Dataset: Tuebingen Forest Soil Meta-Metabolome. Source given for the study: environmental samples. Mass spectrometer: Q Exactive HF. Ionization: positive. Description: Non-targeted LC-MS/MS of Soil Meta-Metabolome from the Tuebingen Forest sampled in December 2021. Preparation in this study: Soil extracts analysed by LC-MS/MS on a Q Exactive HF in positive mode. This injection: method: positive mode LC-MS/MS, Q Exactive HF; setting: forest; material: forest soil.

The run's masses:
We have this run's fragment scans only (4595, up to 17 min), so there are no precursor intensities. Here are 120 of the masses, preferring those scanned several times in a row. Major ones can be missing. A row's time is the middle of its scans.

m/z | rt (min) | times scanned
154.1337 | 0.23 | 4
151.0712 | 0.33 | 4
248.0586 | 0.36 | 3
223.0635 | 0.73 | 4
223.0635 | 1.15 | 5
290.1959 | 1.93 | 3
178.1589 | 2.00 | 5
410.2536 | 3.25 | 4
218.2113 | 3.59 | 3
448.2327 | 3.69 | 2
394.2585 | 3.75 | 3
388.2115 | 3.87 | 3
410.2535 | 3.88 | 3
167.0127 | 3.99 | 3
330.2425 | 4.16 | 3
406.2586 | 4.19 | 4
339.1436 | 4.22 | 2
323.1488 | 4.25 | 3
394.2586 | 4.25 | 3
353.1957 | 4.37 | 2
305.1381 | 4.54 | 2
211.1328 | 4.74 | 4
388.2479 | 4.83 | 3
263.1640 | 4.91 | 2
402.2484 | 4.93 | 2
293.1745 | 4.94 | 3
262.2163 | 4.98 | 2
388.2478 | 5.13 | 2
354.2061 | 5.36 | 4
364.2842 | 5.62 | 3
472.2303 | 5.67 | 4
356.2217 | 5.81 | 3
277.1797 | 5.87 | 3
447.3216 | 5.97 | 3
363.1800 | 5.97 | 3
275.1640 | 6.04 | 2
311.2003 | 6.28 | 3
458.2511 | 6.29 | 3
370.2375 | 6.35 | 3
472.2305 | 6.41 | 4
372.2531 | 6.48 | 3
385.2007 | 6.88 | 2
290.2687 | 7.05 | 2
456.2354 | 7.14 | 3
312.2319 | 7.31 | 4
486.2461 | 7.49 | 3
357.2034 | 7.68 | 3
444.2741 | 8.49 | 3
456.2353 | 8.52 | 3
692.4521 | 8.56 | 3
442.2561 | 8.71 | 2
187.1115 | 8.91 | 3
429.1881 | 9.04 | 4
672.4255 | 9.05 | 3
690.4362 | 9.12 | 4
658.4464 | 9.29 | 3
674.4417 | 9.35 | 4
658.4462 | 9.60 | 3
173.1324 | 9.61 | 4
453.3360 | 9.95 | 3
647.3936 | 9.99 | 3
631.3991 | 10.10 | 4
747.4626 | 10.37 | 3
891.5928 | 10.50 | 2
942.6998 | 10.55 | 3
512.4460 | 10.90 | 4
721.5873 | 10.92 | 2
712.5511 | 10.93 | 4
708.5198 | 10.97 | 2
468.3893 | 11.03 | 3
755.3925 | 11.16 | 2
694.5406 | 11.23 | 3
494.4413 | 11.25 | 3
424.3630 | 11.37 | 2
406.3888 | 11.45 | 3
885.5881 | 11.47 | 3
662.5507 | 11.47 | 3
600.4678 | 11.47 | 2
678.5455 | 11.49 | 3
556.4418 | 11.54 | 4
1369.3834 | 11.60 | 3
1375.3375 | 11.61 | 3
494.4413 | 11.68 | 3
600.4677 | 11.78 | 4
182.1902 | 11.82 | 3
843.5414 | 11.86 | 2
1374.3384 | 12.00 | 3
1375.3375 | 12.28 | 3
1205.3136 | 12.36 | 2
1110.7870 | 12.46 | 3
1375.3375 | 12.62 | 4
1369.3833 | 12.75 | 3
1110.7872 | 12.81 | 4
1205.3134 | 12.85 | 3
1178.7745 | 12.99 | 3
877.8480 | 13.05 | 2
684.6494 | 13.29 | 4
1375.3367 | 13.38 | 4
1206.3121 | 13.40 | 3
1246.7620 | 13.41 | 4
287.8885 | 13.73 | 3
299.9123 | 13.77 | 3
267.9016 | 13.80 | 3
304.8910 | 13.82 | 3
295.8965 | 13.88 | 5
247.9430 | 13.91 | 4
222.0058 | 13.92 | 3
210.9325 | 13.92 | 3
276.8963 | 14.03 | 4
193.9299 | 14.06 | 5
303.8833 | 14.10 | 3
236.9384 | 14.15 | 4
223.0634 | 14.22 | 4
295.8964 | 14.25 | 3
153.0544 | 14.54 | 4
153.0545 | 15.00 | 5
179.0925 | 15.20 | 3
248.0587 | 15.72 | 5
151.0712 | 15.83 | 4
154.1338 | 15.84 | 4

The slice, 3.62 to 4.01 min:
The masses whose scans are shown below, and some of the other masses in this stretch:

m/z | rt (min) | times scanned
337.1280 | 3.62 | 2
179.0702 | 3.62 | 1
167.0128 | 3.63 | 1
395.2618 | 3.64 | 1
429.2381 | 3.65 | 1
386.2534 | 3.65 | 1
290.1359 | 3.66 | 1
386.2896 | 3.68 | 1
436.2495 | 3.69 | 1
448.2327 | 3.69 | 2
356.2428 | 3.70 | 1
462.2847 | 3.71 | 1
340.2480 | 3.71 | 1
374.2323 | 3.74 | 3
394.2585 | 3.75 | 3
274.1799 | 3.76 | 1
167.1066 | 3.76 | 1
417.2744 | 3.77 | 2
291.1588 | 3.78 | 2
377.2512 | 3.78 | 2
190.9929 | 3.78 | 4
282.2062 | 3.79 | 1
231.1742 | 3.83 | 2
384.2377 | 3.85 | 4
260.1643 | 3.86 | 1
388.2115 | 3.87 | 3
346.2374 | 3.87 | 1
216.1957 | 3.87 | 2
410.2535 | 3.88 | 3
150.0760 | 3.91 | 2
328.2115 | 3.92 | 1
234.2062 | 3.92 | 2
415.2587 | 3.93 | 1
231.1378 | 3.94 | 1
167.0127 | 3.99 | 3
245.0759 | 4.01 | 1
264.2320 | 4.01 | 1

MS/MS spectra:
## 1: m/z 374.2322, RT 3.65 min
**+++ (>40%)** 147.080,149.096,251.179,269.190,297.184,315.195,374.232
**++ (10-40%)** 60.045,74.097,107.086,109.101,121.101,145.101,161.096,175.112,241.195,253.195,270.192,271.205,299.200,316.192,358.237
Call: Ion formula C22H32NO4+; adduct and structure open. Confidence 0.92.
Peaks: 60.045 C2H6NO+; 74.097 C4H12N+; 107.086 C8H11+; 109.101 C8H13+; 147.080 C10H11O+; 149.096 C10H13O+; 161.096 C11H13O+; 175.112 C12H15O+ (loss of C10H17NO3); 241.195 C18H25+ (loss of C4H7NO4); 251.179 C19H23+ (loss of C3H9NO4); 253.195 C19H25+ (loss of C3H7NO4); 269.190 C19H25O+ (loss of C3H7NO3); 271.205 C19H27O+ (loss of C3H5NO3); 297.184 C20H25O2+ (loss of C2H7NO2); 299.200 C20H27O2+ (loss of C2H5NO2); 315.195 C20H27O3+ (loss of C2H5NO); 374.232 C22H32NO4+ (precursor)

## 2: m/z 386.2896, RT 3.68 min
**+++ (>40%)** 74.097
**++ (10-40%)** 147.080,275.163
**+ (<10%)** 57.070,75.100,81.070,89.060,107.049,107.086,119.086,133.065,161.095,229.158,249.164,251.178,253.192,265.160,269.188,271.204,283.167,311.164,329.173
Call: Ion formula probably C21H40NO5+. Confidence 0.87.
Peaks: 57.070 C4H9+; 74.097 C4H12N+; 81.070 C6H9+; 107.049 C7H7O+; 107.086 C8H11+; 119.086 C9H11+; 133.065 C9H9O+; 147.080 C10H11O+

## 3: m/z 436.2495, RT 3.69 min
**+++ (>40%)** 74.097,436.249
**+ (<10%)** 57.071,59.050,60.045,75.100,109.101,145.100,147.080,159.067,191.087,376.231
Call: Small ions: 109.101 C8H13+, 74.097 C4H12N+, 60.045 C2H6NO+. Formula: undetermined. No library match.

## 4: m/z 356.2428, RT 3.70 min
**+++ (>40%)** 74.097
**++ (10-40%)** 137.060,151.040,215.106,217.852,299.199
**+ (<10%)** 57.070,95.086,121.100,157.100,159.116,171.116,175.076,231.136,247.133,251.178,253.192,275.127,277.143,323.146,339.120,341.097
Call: Ion formula probably C19H34NO5+. Confidence 0.78.
Peaks: 57.070 C4H9+; 95.086 C7H11+; 137.060 C8H9O2+; 151.040 C8H7O3+; 157.100 C12H13+; 175.076 C11H11O2+

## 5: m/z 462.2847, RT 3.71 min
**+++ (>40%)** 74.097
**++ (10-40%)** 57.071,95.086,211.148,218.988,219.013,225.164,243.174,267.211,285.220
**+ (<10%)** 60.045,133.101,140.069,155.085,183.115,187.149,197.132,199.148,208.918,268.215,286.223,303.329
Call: Ion formula probably C26H40NO6+. Confidence 0.79.
Peaks: 57.071 C4H9+; 60.045 C2H6NO+; 74.097 C4H12N+; 95.086 C7H11+; 155.085 C12H11+; 187.149 C14H19+; 199.148 C15H19+; 211.148 C16H19+; 225.164 C17H21+; 243.174 C17H23O+; 267.211 C20H27+ (loss of C6H13NO6)

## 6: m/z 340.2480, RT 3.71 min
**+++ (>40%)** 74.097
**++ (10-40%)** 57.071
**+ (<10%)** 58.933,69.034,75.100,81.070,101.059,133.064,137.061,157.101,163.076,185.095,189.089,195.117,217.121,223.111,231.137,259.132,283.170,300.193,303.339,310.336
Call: Ion formula C19H34NO4+; adduct and structure open. Confidence 0.98.
Peaks: 57.071 C4H9+; 69.034 C4H5O+; 74.097 C4H12N+; 81.070 C6H9+; 101.059 C5H9O2+; 133.064 C9H9O+; 137.061 C8H9O2+; 157.101 C12H13+; 163.076 C10H11O2+

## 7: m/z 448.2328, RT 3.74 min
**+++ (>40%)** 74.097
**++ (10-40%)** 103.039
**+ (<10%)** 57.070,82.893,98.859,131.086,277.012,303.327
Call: Small ions: 103.039 C4H7O3+. Formula: undetermined. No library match.

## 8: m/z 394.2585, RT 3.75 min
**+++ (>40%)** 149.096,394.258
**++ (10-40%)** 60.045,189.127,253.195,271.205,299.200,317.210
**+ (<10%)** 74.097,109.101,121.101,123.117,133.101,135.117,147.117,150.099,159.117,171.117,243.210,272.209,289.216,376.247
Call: Ion formula C22H36NO5+; adduct and structure open. Confidence 1.00. Class: Prenol lipids.
Peaks: 60.045 C2H6NO+; 74.097 C4H12N+; 109.101 C8H13+; 123.117 C9H15+; 149.096 C10H13O+; 189.127 C13H17O+; 243.210 C18H27+ (loss of C4H9NO5); 253.195 C19H25+; 271.205 C19H27O+ (loss of C3H9NO4); 289.216 C19H29O2+ (loss of C3H7NO3); 299.200 C20H27O2+; 317.210 C20H29O3+ (loss of C2H7NO2); 394.258 C22H36NO5+ (precursor)

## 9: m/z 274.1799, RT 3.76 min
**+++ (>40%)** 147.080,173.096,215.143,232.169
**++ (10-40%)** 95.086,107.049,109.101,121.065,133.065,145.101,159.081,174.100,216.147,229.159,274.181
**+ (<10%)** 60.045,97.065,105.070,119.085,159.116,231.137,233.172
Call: Ion C17H24NO2+, likely [M+H]+ of C17H23NO2; structure open. Confidence 0.82.
Peaks: 60.045 C2H6NO+; 95.086 C7H11+ (loss of C10H13NO2); 97.065 C6H9O+ (loss of C11H15NO); 105.070 C8H9+ (loss of C9H15NO2); 107.049 C7H7O+ (loss of C10H17NO); 109.101 C8H13+ (loss of C9H11NO2); 119.085 C9H11+ (loss of C8H13NO2); 121.065 C8H9O+ (loss of C9H15NO); 133.065 C9H9O+ (loss of C8H15NO); 147.080 C10H11O+ (loss of C7H13NO); 159.081 C11H11O+ (loss of C6H13NO); 173.096 C12H13O+ (loss of C5H11NO); 215.143 C15H19O+ (loss of C2H5NO); 229.159 C16H21O+ (loss of CH3NO); 232.169 C15H22NO+ (loss of C2H2O); 274.181 C17H24NO2+ (precursor)

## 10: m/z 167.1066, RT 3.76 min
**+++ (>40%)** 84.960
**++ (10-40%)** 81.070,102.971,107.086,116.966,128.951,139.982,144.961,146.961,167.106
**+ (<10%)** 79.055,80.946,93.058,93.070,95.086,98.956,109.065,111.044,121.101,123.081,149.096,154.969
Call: Ion C10H15O2+, likely [M+H]+ of C10H14O2; structure open. Much of the strong signal is not assigned to this ion.

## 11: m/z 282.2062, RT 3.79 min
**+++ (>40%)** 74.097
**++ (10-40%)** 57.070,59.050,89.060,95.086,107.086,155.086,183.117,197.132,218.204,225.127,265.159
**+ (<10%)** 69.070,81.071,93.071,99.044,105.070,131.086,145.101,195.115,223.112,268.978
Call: Ion formula C16H28NO3+; adduct and structure open. Confidence 0.98.
Peaks: 57.070 C4H9+; 59.050 C3H7O+; 69.070 C5H9+; 81.071 C6H9+; 93.071 C7H9+ (loss of C9H19NO3); 95.086 C7H11+ (loss of C9H17NO3); 99.044 C5H7O2+ (loss of C11H21NO); 105.070 C8H9+ (loss of C8H19NO3); 107.086 C8H11+ (loss of C8H17NO3); 155.086 C12H11+; 183.117 C14H15+; 197.132 C15H17+

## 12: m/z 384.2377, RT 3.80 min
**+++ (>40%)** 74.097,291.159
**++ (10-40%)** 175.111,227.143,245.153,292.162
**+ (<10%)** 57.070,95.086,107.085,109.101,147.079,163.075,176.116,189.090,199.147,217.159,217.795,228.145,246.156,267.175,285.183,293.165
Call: Ion formula probably C20H34NO6+. Confidence 0.79.
Peaks: 57.070 C4H9+; 163.075 C10H11O2+; 175.111 C12H15O+; 291.159 C17H23O4+

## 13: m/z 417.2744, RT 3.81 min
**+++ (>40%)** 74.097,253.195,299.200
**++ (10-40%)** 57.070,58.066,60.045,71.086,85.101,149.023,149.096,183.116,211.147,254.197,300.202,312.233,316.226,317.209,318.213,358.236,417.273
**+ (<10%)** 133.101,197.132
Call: Ion formula probably C24H37N2O4+. Another ion of the same compound would help confirm this. Confidence 0.69.
Peaks: 57.070 C4H9+; 58.066 C3H8N+; 60.045 C2H6NO+; 71.086 C5H11+; 74.097 C4H12N+; 85.101 C6H13+; 149.023 C8H5O3+; 149.096 C10H13O+; 197.132 C15H17+; 253.195 C19H25+ (loss of C5H12N2O4); 299.200 C20H27O2+ (loss of C4H10N2O2); 312.233 C21H30NO+ (loss of C3H7NO3); 417.273 C24H37N2O4+ (precursor)

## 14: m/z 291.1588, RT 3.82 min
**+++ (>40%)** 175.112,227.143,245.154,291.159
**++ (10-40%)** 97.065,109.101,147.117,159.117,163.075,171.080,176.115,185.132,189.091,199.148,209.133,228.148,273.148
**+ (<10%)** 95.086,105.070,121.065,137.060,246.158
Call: Ion formula C17H23O4+; adduct and structure open. Confidence 1.00.
Peaks: 95.086 C7H11+ (loss of C10H12O4); 97.065 C6H9O+ (loss of C11H14O3); 105.070 C8H9+ (loss of C9H14O4); 109.101 C8H13+ (loss of C9H10O4); 121.065 C8H9O+ (loss of C9H14O3); 137.060 C8H9O2+ (loss of C9H14O2); 163.075 C10H11O2+ (loss of C7H12O2); 171.080 C12H11O+ (loss of C5H12O3); 175.112 C12H15O+ (loss of C5H8O3); 185.132 C14H17+ (loss of C3H6O4); 189.091 C12H13O2+ (loss of C5H10O2); 199.148 C15H19+ (loss of C2H4O4); 209.133 C16H17+; 227.143 C16H19O+ (loss of CH2O2 + H2O); 245.154 C16H21O2+ (loss of CH2O2); 273.148 C17H21O3+ (loss of H2O); 291.159 C17H23O4+ (precursor)

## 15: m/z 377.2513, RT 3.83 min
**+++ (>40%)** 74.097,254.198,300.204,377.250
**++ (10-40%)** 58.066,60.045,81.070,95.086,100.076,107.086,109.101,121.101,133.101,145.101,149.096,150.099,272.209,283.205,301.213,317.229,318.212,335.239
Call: Ion formula C22H34NO4+; adduct and structure open. The selected precursor is its M+1 isotope peak. Confidence 0.98.

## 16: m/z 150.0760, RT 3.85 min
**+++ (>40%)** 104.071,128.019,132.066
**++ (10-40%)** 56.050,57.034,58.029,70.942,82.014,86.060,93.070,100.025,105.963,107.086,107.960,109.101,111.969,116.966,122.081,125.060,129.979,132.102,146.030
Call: Ion C5H12NO4+, likely [M+H]+ of C5H11NO4; structure open. Much of the strong signal is not assigned to this ion.

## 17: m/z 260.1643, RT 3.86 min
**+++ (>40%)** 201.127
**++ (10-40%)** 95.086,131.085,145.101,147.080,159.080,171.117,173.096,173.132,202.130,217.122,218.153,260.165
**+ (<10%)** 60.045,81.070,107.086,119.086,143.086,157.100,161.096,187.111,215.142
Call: Ion C16H22NO2+, likely [M+H]+ of C16H21NO2; structure open. Confidence 0.82.
Peaks: 60.045 C2H6NO+; 81.070 C6H9+ (loss of C10H13NO2); 95.086 C7H11+ (loss of C9H11NO2); 107.086 C8H11+ (loss of C8H11NO2); 119.086 C9H11+ (loss of C7H11NO2); 143.086 C11H11+ (loss of C5H11NO2); 147.080 C10H11O+ (loss of C6H11NO); 157.100 C12H13+ (loss of C4H9NO2); 159.080 C11H11O+ (loss of C5H11NO); 161.096 C11H13O+ (loss of C5H9NO); 173.096 C12H13O+ (loss of C4H9NO); 187.111 C13H15O+ (loss of C3H7NO); 201.127 C14H17O+ (loss of C2H5NO); 215.142 C15H19O+ (loss of CH3NO); 217.122 C14H17O2+ (loss of C2H5N); 218.153 C14H20NO+ (loss of C2H2O); 260.165 C16H22NO2+ (precursor)

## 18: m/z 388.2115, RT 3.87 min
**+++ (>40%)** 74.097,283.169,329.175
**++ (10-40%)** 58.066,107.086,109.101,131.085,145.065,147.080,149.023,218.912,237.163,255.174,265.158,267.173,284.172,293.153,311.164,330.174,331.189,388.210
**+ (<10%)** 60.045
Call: Ion formula probably C22H30NO5+. Confidence 0.59.
Peaks: 58.066 C3H8N+; 60.045 C2H6NO+; 74.097 C4H12N+; 107.086 C8H11+; 109.101 C8H13+; 145.065 C10H9O+; 147.080 C10H11O+; 149.023 C8H5O3+; 237.163 C18H21+ (loss of C4H9NO5); 255.174 C18H23O+ (loss of C4H7NO4); 265.158 C19H21O+ (loss of C3H9NO4); 283.169 C19H23O2+ (loss of C3H7NO3); 293.153 C20H21O2+; 311.164 C20H23O3+ (loss of C2H7NO2); 329.175 C20H25O4+ (loss of C2H5NO); 388.210 C22H30NO5+ (precursor)

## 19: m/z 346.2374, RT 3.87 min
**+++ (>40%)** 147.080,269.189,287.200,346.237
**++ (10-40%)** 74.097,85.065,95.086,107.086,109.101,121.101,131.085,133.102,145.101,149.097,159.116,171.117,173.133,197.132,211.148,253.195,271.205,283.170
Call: Ion formula C21H32NO3+; adduct and structure open. Confidence 0.99.
Peaks: 74.097 C4H12N+; 85.065 C5H9O+; 95.086 C7H11+; 107.086 C8H11+; 109.101 C8H13+; 147.080 C10H11O+ (loss of C11H21NO2); 149.097 C10H13O+ (loss of C11H19NO2); 197.132 C15H17+ (loss of C6H15NO3); 211.148 C16H19+ (loss of C5H13NO3); 253.195 C19H25+ (loss of C2H7NO3); 269.189 C19H25O+ (loss of C2H7NO2); 271.205 C19H27O+ (loss of C2H5NO2); 283.170 C19H23O2+; 287.200 C19H27O2+ (loss of C2H5NO); 346.237 C21H32NO3+ (precursor)

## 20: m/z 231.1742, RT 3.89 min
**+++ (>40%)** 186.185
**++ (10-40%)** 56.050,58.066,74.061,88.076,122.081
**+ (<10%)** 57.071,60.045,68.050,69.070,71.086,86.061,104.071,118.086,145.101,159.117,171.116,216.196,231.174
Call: Ion formula C16H23O+; adduct and structure open. A better scan would help confirm this. Much of the strong signal is not assigned to this ion.

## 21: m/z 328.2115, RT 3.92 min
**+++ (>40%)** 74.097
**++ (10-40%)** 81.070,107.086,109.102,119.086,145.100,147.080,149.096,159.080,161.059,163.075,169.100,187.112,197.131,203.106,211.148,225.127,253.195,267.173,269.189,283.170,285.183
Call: Ion formula probably C17H30NO5+. Confidence 0.60.
Peaks: 74.097 C4H12N+; 81.070 C6H9+; 107.086 C8H11+; 109.102 C8H13+; 119.086 C9H11+; 147.080 C10H11O+; 149.096 C10H13O+ (loss of C7H17NO4); 159.080 C11H11O+; 161.059 C10H9O2+; 163.075 C10H11O2+; 169.100 C13H13+; 211.148 C16H19+; 225.127 C16H17O+

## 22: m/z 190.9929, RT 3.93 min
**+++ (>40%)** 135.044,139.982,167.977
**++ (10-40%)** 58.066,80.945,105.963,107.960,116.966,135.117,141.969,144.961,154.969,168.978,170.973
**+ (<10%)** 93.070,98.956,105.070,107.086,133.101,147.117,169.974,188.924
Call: Likely inorganic or metal-containing ion. Confidence 0.80.

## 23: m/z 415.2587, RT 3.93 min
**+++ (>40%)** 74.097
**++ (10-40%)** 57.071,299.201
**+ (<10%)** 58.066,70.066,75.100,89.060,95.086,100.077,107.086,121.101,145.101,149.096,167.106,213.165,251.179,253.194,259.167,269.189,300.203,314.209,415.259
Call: Ion formula probably C24H35N2O4+. Another ion of the same compound would help confirm this. Confidence 0.85.
Peaks: 57.071 C4H9+; 58.066 C3H8N+; 70.066 C4H8N+; 74.097 C4H12N+; 95.086 C7H11+; 100.077 C5H10NO+; 107.086 C8H11+; 149.096 C10H13O+; 167.106 C10H15O2+; 251.179 C19H23+ (loss of C5H12N2O4); 299.201 C20H27O2+ (loss of C4H8N2O2); 415.259 C24H35N2O4+ (precursor)

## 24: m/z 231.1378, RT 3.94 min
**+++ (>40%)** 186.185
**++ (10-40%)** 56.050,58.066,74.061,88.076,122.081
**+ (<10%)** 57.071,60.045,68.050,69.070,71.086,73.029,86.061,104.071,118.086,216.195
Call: Ion formula C15H19O2+; adduct and structure open. A better scan would help confirm this. Much of the strong signal is not assigned to this ion.

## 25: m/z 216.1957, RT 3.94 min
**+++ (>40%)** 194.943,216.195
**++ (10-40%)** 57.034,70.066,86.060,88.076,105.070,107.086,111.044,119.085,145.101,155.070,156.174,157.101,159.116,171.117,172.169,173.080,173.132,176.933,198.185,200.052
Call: Ion formula probably C12H26NO2+. Much of the strong signal is not assigned to this ion.

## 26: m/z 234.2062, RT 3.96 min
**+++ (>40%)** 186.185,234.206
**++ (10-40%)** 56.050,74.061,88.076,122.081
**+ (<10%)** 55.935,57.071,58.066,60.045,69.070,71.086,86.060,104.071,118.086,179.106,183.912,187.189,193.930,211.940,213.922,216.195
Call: [M+H]+ of C12H27NO3; best candidate, uncertain: N,N-bis(2-hydroxyethyl)octan-1-amine oxide, CCCCCCCC[N+]([O-])(CCO)CCO. Confidence 0.52.
Peaks: 56.050 C3H6N+; 57.071 C4H9+ (loss of C8H19NO3); 58.066 C3H8N+ (loss of C9H20O3); 71.086 C5H11+ (loss of C7H17NO3); 74.061 C3H8NO+ (loss of C9H20O2); 88.076 C4H10NO+ (loss of C8H18O2); 118.086 C5H12NO2+ (loss of C7H16O); 122.081 C4H12NO3+ (loss of C8H16); 186.185 C11H24NO+ (loss of CH4O2); 234.206 C12H28NO3+ (precursor)
Possible structures for C12H27NO3 [M+H]+ (probability): 0.52 N,N-bis(2-hydroxyethyl)octan-1-amine oxide, CCCCCCCC[N+]([O-])(CCO)CCO; 0.03 CCCCC(CC)C[N+]([O-])(CCO)CCO (in silico); 0.45 none of these

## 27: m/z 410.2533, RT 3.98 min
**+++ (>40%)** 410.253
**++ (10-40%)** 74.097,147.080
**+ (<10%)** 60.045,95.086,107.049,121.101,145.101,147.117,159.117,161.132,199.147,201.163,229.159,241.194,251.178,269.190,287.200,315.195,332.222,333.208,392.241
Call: Ion formula C22H36NO6+; adduct and structure open. Confidence 0.99.
Peaks: 60.045 C2H6NO+; 74.097 C4H12N+; 95.086 C7H11+; 107.049 C7H7O+; 147.080 C10H11O+; 161.132 C12H17+; 199.147 C15H19+; 201.163 C15H21+; 229.159 C16H21O+ (loss of C6H15NO5); 241.194 C18H25+ (loss of C4H11NO6); 269.190 C19H25O+; 287.200 C19H27O2+ (loss of C3H9NO4); 315.195 C20H27O3+; 332.222 C20H30NO3+ (loss of C2H6O3); 410.253 C22H36NO6+ (precursor)

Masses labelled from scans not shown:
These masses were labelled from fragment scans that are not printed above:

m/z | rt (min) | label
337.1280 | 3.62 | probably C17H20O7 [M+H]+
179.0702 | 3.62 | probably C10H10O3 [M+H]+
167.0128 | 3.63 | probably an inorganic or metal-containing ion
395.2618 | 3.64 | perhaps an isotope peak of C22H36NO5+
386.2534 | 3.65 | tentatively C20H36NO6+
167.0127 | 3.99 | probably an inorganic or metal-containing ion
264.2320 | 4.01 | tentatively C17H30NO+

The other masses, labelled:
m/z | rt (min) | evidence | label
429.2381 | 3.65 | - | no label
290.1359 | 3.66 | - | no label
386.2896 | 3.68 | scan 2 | tentatively C21H40NO5+
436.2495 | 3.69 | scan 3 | no label
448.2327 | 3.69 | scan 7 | no label
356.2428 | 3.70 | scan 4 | tentatively C19H34NO5+
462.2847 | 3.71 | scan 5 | tentatively C26H40NO6+
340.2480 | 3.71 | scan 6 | C19H34NO4+
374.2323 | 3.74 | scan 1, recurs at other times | C22H32NO4+ (perhaps background, or a peak's tail)
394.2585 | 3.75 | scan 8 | C22H36NO5+
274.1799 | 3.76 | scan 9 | probably C17H23NO2 [M+H]+
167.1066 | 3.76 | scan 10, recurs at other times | probably C10H14O2 [M+H]+ (the spectrum may be mixed) (perhaps background, or a peak's tail)
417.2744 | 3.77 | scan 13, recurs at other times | tentatively C24H37N2O4+ (perhaps background, or a peak's tail)
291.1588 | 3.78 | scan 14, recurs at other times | C17H23O4+ (perhaps background, or a peak's tail)
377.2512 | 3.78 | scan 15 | perhaps an isotope peak of C22H34NO4+
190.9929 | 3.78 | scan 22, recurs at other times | probably an inorganic or metal-containing ion (perhaps background, or a peak's tail)
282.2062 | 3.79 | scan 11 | C16H28NO3+
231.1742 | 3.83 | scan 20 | probably C16H23O+ (the spectrum may be mixed)
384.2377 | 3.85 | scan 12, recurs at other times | tentatively C20H34NO6+ (perhaps background, or a peak's tail)
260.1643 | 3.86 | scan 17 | probably C16H21NO2 [M+H]+
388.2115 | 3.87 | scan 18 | tentatively C22H30NO5+
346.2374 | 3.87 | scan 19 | C21H32NO3+
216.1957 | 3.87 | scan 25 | tentatively C12H26NO2+ (the spectrum may be mixed)
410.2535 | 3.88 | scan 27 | C22H36NO6+
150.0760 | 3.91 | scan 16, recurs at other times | probably C5H11NO4 [M+H]+ (the spectrum may be mixed) (perhaps background, or a peak's tail)
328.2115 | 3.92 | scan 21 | tentatively C17H30NO5+
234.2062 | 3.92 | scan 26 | tentatively N,N-bis(2-hydroxyethyl)octan-1-amine oxide, C12H27NO3 [M+H]+, usually a lab contaminant
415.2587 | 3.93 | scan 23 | tentatively C24H35N2O4+
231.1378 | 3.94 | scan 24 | probably C15H19O2+ (the spectrum may be mixed)
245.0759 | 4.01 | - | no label